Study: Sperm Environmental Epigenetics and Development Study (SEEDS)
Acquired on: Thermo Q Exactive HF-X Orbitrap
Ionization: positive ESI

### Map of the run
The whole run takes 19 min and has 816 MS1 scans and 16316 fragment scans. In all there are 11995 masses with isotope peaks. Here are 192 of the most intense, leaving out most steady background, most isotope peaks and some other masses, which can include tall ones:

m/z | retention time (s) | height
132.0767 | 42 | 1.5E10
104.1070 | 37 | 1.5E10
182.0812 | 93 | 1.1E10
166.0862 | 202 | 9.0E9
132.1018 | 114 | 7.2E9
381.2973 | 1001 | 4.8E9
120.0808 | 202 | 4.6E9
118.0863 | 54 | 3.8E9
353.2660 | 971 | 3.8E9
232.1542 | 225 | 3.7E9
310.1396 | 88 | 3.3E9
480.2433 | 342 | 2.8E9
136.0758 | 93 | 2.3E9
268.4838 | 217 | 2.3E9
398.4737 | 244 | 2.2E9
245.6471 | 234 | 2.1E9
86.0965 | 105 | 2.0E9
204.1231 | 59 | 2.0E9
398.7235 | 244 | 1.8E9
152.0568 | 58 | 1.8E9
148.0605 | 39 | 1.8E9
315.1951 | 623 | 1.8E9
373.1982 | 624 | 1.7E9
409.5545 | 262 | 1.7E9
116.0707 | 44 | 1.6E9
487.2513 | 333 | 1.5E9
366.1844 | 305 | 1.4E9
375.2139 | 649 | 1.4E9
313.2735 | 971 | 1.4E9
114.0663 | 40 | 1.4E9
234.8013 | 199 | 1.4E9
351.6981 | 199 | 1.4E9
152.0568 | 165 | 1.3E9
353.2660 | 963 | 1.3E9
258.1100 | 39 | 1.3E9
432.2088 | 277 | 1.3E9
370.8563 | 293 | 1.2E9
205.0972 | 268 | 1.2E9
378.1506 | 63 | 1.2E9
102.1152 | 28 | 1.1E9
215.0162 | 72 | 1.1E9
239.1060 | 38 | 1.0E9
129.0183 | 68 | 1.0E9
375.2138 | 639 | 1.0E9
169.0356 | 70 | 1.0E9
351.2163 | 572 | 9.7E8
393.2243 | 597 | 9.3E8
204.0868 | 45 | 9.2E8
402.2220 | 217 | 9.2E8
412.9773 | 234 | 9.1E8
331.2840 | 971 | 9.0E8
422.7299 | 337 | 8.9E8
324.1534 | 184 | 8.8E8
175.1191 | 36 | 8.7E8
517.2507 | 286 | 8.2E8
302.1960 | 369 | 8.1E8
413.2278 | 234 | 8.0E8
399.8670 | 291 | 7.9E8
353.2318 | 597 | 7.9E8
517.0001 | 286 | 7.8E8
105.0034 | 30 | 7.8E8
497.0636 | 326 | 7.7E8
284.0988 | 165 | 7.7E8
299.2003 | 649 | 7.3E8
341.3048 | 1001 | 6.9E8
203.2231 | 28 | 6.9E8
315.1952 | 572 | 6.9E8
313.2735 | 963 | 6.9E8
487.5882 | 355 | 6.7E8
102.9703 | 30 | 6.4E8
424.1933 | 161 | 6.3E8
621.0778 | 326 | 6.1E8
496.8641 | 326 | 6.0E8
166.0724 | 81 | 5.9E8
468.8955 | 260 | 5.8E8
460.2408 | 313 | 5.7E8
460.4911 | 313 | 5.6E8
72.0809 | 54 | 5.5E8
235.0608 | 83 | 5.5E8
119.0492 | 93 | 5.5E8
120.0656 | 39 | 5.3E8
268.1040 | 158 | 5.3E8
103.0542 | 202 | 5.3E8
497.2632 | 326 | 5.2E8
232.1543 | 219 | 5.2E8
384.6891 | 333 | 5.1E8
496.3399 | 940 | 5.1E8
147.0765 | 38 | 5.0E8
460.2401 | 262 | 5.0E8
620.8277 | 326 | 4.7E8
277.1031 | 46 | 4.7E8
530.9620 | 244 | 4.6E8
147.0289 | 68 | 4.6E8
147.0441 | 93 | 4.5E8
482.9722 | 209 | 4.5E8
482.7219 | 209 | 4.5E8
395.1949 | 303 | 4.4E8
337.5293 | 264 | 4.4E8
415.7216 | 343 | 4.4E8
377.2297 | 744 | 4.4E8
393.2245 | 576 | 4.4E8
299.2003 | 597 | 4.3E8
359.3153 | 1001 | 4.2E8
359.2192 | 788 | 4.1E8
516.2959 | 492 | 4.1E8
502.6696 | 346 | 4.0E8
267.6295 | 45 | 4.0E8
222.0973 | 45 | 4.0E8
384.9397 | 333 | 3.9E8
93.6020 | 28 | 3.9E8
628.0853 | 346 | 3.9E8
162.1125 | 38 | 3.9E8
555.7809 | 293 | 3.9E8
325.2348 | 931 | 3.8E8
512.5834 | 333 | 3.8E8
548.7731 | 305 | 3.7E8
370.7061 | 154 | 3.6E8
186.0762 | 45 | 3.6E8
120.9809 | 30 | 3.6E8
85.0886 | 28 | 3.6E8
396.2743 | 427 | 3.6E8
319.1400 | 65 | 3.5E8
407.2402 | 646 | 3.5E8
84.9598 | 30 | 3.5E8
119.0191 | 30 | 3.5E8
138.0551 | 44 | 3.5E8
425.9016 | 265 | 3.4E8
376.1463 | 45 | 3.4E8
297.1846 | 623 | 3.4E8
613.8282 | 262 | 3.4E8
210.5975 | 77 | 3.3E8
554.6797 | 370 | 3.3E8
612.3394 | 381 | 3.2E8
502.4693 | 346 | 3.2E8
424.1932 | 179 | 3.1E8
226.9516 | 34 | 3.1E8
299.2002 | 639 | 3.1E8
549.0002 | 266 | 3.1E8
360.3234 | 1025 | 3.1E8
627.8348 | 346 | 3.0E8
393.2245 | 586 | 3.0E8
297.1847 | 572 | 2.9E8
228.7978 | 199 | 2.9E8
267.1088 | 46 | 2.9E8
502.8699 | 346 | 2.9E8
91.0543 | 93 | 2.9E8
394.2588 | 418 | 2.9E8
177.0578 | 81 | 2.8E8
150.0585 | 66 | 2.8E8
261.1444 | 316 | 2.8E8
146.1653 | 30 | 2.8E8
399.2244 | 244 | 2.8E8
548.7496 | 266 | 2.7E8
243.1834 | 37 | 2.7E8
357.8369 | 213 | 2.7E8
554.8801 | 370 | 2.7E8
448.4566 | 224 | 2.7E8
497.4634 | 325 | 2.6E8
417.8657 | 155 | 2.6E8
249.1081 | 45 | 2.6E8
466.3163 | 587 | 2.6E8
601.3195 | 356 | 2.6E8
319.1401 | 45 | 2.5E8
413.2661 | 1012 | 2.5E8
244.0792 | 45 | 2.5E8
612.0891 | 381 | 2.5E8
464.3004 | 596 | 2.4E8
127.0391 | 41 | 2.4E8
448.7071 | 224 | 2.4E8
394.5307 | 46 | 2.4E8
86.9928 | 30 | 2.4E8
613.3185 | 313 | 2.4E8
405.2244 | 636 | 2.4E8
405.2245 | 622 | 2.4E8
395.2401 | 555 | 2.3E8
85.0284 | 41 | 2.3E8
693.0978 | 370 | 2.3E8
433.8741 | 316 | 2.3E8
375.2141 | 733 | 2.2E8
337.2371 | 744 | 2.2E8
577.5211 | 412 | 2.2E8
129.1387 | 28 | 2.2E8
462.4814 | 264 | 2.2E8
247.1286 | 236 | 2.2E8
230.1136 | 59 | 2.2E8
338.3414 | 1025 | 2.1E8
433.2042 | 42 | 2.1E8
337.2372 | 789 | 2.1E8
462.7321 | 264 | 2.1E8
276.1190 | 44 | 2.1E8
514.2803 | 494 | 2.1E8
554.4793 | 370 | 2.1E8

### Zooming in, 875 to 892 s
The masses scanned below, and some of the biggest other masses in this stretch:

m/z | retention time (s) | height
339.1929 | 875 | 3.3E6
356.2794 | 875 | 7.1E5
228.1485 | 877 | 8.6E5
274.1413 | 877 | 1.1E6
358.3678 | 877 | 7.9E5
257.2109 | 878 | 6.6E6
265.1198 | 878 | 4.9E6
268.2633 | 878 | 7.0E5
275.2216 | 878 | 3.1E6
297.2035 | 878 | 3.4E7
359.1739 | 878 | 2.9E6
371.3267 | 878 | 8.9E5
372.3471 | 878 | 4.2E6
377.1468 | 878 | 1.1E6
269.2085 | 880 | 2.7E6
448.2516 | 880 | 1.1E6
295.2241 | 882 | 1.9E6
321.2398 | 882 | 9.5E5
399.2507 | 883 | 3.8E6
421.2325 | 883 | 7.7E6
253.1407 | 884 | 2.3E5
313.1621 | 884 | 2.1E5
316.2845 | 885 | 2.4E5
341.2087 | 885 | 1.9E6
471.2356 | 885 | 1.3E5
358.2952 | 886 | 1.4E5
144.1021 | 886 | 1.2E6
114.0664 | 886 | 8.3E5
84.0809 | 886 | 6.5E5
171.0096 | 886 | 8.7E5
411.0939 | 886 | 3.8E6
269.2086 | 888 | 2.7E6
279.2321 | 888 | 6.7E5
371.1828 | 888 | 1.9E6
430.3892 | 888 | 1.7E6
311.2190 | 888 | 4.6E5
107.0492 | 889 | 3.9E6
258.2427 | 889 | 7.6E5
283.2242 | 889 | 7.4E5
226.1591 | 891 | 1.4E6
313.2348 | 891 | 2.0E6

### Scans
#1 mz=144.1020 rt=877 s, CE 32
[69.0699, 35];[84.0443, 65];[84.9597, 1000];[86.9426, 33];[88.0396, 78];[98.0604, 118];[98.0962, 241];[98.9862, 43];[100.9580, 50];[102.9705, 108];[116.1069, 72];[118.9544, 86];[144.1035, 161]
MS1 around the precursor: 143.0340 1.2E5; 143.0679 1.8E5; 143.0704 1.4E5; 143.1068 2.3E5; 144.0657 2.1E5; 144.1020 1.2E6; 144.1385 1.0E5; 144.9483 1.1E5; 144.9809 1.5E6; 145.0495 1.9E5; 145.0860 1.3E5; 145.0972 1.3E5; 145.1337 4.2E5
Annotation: Composition C7H14NO2+; not identified further. Some main peaks are unassigned, so the spectrum may be mixed.

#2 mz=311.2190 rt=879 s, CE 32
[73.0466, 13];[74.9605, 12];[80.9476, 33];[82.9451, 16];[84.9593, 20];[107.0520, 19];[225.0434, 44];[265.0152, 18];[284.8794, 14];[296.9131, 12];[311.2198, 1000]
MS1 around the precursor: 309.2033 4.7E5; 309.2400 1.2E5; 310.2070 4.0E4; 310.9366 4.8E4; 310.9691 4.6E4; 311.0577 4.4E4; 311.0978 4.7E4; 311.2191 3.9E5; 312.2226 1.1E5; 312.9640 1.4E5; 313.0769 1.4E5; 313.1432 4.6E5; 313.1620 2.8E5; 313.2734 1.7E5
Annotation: Best ion formula, uncertain: C16H32NaO4+. This scan alone may not settle the call.

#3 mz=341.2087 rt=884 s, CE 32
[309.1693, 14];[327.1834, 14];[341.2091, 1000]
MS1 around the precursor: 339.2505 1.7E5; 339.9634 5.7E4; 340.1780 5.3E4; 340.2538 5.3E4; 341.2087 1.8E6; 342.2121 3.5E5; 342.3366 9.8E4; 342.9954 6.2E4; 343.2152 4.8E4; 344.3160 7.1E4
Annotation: Composition C20H30NaO3+; not identified further. This ion alone may not settle the call.

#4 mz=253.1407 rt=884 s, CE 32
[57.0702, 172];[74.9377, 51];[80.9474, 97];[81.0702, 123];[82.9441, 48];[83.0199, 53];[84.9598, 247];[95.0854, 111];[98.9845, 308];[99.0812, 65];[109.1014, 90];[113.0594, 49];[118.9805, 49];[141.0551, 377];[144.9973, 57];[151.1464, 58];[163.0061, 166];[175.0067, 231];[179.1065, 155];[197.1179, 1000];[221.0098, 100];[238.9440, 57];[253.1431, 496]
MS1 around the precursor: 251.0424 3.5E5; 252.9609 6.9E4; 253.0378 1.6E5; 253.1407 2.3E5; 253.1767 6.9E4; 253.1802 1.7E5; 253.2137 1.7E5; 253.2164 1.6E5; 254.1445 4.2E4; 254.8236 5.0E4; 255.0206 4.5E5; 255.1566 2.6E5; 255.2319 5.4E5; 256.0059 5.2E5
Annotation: Small ions: 109.1014 C8H13+, 95.0854 C7H11+, 81.0702 C6H9+, 57.0702 C4H9+. No confident formula. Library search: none. The spectrum may be mixed.

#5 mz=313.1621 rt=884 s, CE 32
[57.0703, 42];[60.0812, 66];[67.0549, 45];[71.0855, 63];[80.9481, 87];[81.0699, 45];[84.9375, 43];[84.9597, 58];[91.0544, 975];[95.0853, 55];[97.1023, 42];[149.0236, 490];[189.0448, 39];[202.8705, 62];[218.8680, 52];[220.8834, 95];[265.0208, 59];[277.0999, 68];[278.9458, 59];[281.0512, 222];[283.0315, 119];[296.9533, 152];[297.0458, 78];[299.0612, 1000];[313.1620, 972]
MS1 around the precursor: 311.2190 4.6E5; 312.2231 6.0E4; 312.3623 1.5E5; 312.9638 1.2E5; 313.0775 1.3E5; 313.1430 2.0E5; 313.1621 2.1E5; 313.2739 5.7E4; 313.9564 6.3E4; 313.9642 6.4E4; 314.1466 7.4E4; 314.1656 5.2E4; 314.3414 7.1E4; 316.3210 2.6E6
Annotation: Small ions: 95.0853 C7H11+, 91.0544 C7H7+, 71.0855 C5H11+, 60.0812 C3H10N+. No confident formula. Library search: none. The spectrum may be mixed.

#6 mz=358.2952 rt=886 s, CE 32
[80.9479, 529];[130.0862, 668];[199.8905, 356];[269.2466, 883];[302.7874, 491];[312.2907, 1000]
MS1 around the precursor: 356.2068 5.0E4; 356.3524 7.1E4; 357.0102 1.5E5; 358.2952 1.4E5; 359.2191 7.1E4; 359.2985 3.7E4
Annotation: Best ion formula, uncertain: C20H40NO4+.

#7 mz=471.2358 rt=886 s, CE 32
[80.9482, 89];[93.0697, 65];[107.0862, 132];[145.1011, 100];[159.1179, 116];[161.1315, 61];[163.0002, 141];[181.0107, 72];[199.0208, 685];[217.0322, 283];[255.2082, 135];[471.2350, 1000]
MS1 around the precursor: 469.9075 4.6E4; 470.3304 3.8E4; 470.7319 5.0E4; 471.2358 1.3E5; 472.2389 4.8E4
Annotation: Best ion formula, uncertain: C25H36NaO7+. Confidence 0.82.
Fragment ions:
- 93.0697 C7H9+
- 107.0862 C8H11+
- 145.1011 C11H13+
- 159.1179 C12H15+
- 163.0002 C6H4NaO4+
- 181.0107 C6H6NaO5+
- 199.0208 C6H8NaO6+
- 217.0322 C6H10NaO7+
- 471.2350 C25H36NaO7+ precursor

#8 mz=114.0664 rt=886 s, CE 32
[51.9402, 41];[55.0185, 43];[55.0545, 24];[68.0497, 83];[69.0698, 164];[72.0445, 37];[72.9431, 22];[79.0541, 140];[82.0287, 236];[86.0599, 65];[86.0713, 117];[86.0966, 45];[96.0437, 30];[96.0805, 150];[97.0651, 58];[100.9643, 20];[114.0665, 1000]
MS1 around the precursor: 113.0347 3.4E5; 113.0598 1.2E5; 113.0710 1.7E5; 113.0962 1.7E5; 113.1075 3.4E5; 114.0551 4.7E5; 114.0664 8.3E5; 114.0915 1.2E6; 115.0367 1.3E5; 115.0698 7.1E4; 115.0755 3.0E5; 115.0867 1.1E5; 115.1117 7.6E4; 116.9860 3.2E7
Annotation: Composition C4H8N3O+; not identified further. The spectrum may be mixed.

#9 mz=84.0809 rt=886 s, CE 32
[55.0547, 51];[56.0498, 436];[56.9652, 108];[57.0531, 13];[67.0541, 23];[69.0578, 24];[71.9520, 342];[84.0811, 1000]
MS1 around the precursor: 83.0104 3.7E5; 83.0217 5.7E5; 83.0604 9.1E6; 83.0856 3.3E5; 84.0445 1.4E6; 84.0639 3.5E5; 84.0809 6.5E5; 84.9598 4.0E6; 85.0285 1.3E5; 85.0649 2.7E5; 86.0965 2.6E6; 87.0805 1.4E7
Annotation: Composition C5H10N+; not identified further. Confidence 1.00.
Fragment ions:
- 55.0547 C4H7+ loss of CH3N
- 56.0498 C3H6N+ loss of C2H4
- 67.0541 C5H7+ loss of NH3
- 84.0811 C5H10N+ precursor
Possible structures (probability):
- Prolinol, OCC1CCCN1 as [M+H-H2O]+, p=0.18
- piperidin-3-ol, OC1CCCNC1 as [M+H-H2O]+, p=0.10
- Tetrahydropyridine, C1=CNCCC1 as [M+H]+, p=0.05
- other, p=0.67

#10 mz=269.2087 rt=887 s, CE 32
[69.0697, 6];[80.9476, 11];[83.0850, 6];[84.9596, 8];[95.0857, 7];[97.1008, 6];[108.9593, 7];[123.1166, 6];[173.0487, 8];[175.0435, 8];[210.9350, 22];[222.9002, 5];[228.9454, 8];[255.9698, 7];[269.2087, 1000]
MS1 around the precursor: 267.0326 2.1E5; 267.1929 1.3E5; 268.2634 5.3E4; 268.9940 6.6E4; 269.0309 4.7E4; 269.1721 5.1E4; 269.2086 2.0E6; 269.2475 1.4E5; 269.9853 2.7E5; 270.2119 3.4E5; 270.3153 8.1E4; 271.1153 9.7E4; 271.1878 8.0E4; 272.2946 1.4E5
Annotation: Small ions: 69.0697 C5H9+. No confident formula. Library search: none.

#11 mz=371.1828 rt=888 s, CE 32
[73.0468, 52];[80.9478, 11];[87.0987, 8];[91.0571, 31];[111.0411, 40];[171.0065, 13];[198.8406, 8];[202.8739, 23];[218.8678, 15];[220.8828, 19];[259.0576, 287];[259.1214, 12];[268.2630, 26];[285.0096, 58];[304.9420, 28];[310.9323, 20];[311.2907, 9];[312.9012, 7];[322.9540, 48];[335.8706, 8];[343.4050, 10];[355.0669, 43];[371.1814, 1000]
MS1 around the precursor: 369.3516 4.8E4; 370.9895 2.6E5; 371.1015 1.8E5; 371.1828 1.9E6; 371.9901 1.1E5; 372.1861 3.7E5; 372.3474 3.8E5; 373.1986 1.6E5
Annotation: Likely formula C20H28O5 ([M+Na]+, ion C20H28NaO5+). Confidence 0.82.
Fragment ions:
- 111.0411 C4H8NaO2+
- 259.0576 C12H12NaO5+ loss of C8H16
- 371.1814 C20H28NaO5+ precursor

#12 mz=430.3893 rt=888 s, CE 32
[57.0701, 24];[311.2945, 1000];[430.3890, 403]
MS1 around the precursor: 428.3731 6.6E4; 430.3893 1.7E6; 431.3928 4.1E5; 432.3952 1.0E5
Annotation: Composition C25H52NO4+; not identified further. Confidence 0.93. Likely class: Fatty Acyls.
Fragment ions:
- 311.2945 C20H39O2+ loss of C5H13NO2
- 430.3890 C25H52NO4+ precursor

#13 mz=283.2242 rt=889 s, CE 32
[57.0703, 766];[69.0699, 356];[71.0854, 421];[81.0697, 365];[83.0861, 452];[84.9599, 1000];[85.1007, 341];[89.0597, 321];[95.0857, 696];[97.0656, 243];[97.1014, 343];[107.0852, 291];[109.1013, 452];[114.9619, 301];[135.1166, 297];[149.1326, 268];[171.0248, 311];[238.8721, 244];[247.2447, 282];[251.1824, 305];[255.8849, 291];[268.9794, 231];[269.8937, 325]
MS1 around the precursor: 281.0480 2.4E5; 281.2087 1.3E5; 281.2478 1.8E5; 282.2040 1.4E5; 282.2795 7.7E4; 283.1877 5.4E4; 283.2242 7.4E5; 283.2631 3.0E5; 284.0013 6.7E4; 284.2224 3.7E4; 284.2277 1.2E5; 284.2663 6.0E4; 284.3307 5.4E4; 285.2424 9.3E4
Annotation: Small ions: 89.0597 C4H9O2+, 85.1007 C6H13+, 83.0861 C6H11+, 81.0697 C6H9+, 71.0854 C5H11+, 69.0699 C5H9+, 57.0703 C4H9+. No confident formula. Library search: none.

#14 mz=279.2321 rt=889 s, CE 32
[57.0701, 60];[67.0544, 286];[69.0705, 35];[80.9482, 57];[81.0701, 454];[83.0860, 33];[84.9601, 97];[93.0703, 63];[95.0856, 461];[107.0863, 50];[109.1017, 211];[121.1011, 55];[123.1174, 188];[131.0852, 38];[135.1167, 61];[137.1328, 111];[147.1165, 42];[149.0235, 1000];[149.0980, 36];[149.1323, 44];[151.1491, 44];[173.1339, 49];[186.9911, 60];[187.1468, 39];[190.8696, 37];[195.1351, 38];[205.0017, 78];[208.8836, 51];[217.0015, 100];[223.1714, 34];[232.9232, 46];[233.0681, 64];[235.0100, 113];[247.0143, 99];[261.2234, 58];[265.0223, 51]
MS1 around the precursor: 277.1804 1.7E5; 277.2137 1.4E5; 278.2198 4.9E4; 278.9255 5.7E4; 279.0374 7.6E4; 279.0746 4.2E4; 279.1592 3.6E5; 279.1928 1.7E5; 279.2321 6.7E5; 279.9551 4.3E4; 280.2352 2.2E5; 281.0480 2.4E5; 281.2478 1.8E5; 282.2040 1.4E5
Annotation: Composition C18H31O2+; not identified further. This scan alone may not settle the call. Confidence 0.98. The spectrum may be mixed.
Fragment ions:
- 57.0701 C4H9+
- 67.0544 C5H7+
- 81.0701 C6H9+ loss of C12H22O2
- 93.0703 C7H9+ loss of C11H22O2
- 95.0856 C7H11+ loss of C11H20O2
- 107.0863 C8H11+ loss of C10H20O2
- 109.1017 C8H13+ loss of C10H18O2
- 121.1011 C9H13+ loss of C9H18O2
- 123.1174 C9H15+ loss of C9H16O2
- 135.1167 C10H15+ loss of C8H16O2
- 137.1328 C10H17+ loss of C8H14O2
- 147.1165 C11H15+ loss of C7H16O2
- 149.1323 C11H17+ loss of C7H14O2
- 151.1491 C11H19+ loss of C7H12O2

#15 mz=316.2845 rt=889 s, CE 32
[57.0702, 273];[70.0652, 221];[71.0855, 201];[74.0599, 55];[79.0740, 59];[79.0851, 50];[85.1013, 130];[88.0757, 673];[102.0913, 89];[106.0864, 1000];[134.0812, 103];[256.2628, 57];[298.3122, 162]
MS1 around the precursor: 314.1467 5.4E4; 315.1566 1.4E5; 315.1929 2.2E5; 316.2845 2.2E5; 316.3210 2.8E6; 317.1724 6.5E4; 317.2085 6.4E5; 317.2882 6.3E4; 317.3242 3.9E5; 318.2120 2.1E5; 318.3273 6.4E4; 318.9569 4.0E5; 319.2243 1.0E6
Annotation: Likely formula C18H37NO3 ([M+H]+, ion C18H38NO3+). Confidence 0.70. The spectrum may be mixed.
Fragment ions:
- 57.0702 C4H9+
- 70.0652 C4H8N+
- 71.0855 C5H11+
- 74.0599 C3H8NO+
- 85.1013 C6H13+
- 88.0757 C4H10NO+
- 102.0913 C5H12NO+
- 106.0864 C4H12NO2+
- 134.0812 C5H12NO3+ loss of C13H26
- 256.2628 C16H34NO+ loss of C2H4O2
Possible structures for C18H37NO3 [M+H]+ (probability):
- N,N-bis(2-hydroxyethyl)tetradecanamide, CCCCCCCCCCCCCC(=O)N(CCO)CCO, p=0.25
- other, p=0.75

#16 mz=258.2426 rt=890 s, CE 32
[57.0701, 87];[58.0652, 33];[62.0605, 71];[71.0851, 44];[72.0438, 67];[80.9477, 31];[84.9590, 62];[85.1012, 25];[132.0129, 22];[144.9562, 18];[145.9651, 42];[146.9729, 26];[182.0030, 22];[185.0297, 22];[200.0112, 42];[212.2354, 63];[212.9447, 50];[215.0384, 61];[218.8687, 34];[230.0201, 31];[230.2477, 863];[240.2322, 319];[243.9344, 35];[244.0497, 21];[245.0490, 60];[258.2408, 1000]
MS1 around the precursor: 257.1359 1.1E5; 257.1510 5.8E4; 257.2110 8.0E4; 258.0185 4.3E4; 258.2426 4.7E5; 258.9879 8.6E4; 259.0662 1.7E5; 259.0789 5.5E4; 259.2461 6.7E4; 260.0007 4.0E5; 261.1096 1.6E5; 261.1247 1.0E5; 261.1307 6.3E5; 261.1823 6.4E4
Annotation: Neutral losses: H2O to 240.2322, CO to 230.2477. Candidate ion formulas, none certain: C15H32NO2+, score 0.96. Top candidate: [M+H]+ of C15H31NO2. Under C15H32NO2+: fragments: 240.2322 C15H30NO+, 230.2477 C14H32NO+, 72.0438 C3H6NO+, 71.0851 C5H11+, 62.0605 C2H8NO+, 57.0701 C4H9+. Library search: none.

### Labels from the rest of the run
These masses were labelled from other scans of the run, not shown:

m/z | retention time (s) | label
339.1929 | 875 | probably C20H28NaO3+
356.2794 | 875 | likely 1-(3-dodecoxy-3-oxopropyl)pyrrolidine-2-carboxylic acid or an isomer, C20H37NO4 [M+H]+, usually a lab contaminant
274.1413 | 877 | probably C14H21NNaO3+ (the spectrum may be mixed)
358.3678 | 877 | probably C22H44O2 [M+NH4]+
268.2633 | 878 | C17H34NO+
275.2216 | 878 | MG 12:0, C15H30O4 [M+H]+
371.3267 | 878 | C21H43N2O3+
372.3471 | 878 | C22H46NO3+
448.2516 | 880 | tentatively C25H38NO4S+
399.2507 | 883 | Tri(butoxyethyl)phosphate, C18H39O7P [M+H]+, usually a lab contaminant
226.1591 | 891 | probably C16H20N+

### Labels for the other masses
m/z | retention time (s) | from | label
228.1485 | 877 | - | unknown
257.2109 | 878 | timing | probably [M+H-H2O]+ of the molecule that gives 275.2216 (MG 12:0)
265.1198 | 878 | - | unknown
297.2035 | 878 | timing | probably [M+Na]+ of the molecule that gives 275.2216 (MG 12:0)
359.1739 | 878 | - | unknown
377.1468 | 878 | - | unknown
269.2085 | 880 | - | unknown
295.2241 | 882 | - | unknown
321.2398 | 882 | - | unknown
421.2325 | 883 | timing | probably [M+Na]+ of the molecule that gives 399.2507 (Tri(butoxyethyl)phosphate), usually a lab contaminant
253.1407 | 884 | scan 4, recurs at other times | unknown (perhaps background, or a peak's tail)
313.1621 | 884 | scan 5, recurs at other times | unknown (perhaps background, or a peak's tail)
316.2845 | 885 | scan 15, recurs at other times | probably C18H37NO3 [M+H]+ (the spectrum may be mixed) (perhaps background, or a peak's tail)
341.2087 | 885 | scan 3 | probably C20H30NaO3+
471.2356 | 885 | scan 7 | tentatively C25H36NaO7+
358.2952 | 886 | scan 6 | tentatively C20H40NO4+
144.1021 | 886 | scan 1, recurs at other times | probably C7H14NO2+ (the spectrum may be mixed) (perhaps background, or a peak's tail)
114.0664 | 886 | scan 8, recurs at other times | probably C4H8N3O+ (the spectrum may be mixed) (perhaps background, or a peak's tail)
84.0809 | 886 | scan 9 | C5H10N+
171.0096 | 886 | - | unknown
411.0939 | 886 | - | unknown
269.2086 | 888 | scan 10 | unknown
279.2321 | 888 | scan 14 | probably C18H31O2+ (the spectrum may be mixed)
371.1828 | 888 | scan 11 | probably C20H28O5 [M+Na]+
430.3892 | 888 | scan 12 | C25H52NO4+
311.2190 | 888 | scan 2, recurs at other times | tentatively C16H32NaO4+ (perhaps background, or a peak's tail)
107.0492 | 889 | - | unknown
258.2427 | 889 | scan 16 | unknown
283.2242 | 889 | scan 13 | unknown
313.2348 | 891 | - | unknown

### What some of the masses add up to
- At 878 s, 3 masses probably come from one molecule, MG 12:0 (C15H30O4): 275.2216 [M+H]+, 297.2035 [M+Na]+ and 257.2109 [M+H-H2O]+.
- At 883 s, 2 masses probably come from one molecule, Tri(butoxyethyl)phosphate (C18H39O7P), usually a lab contaminant: 399.2507 [M+H]+ and 421.2325 [M+Na]+.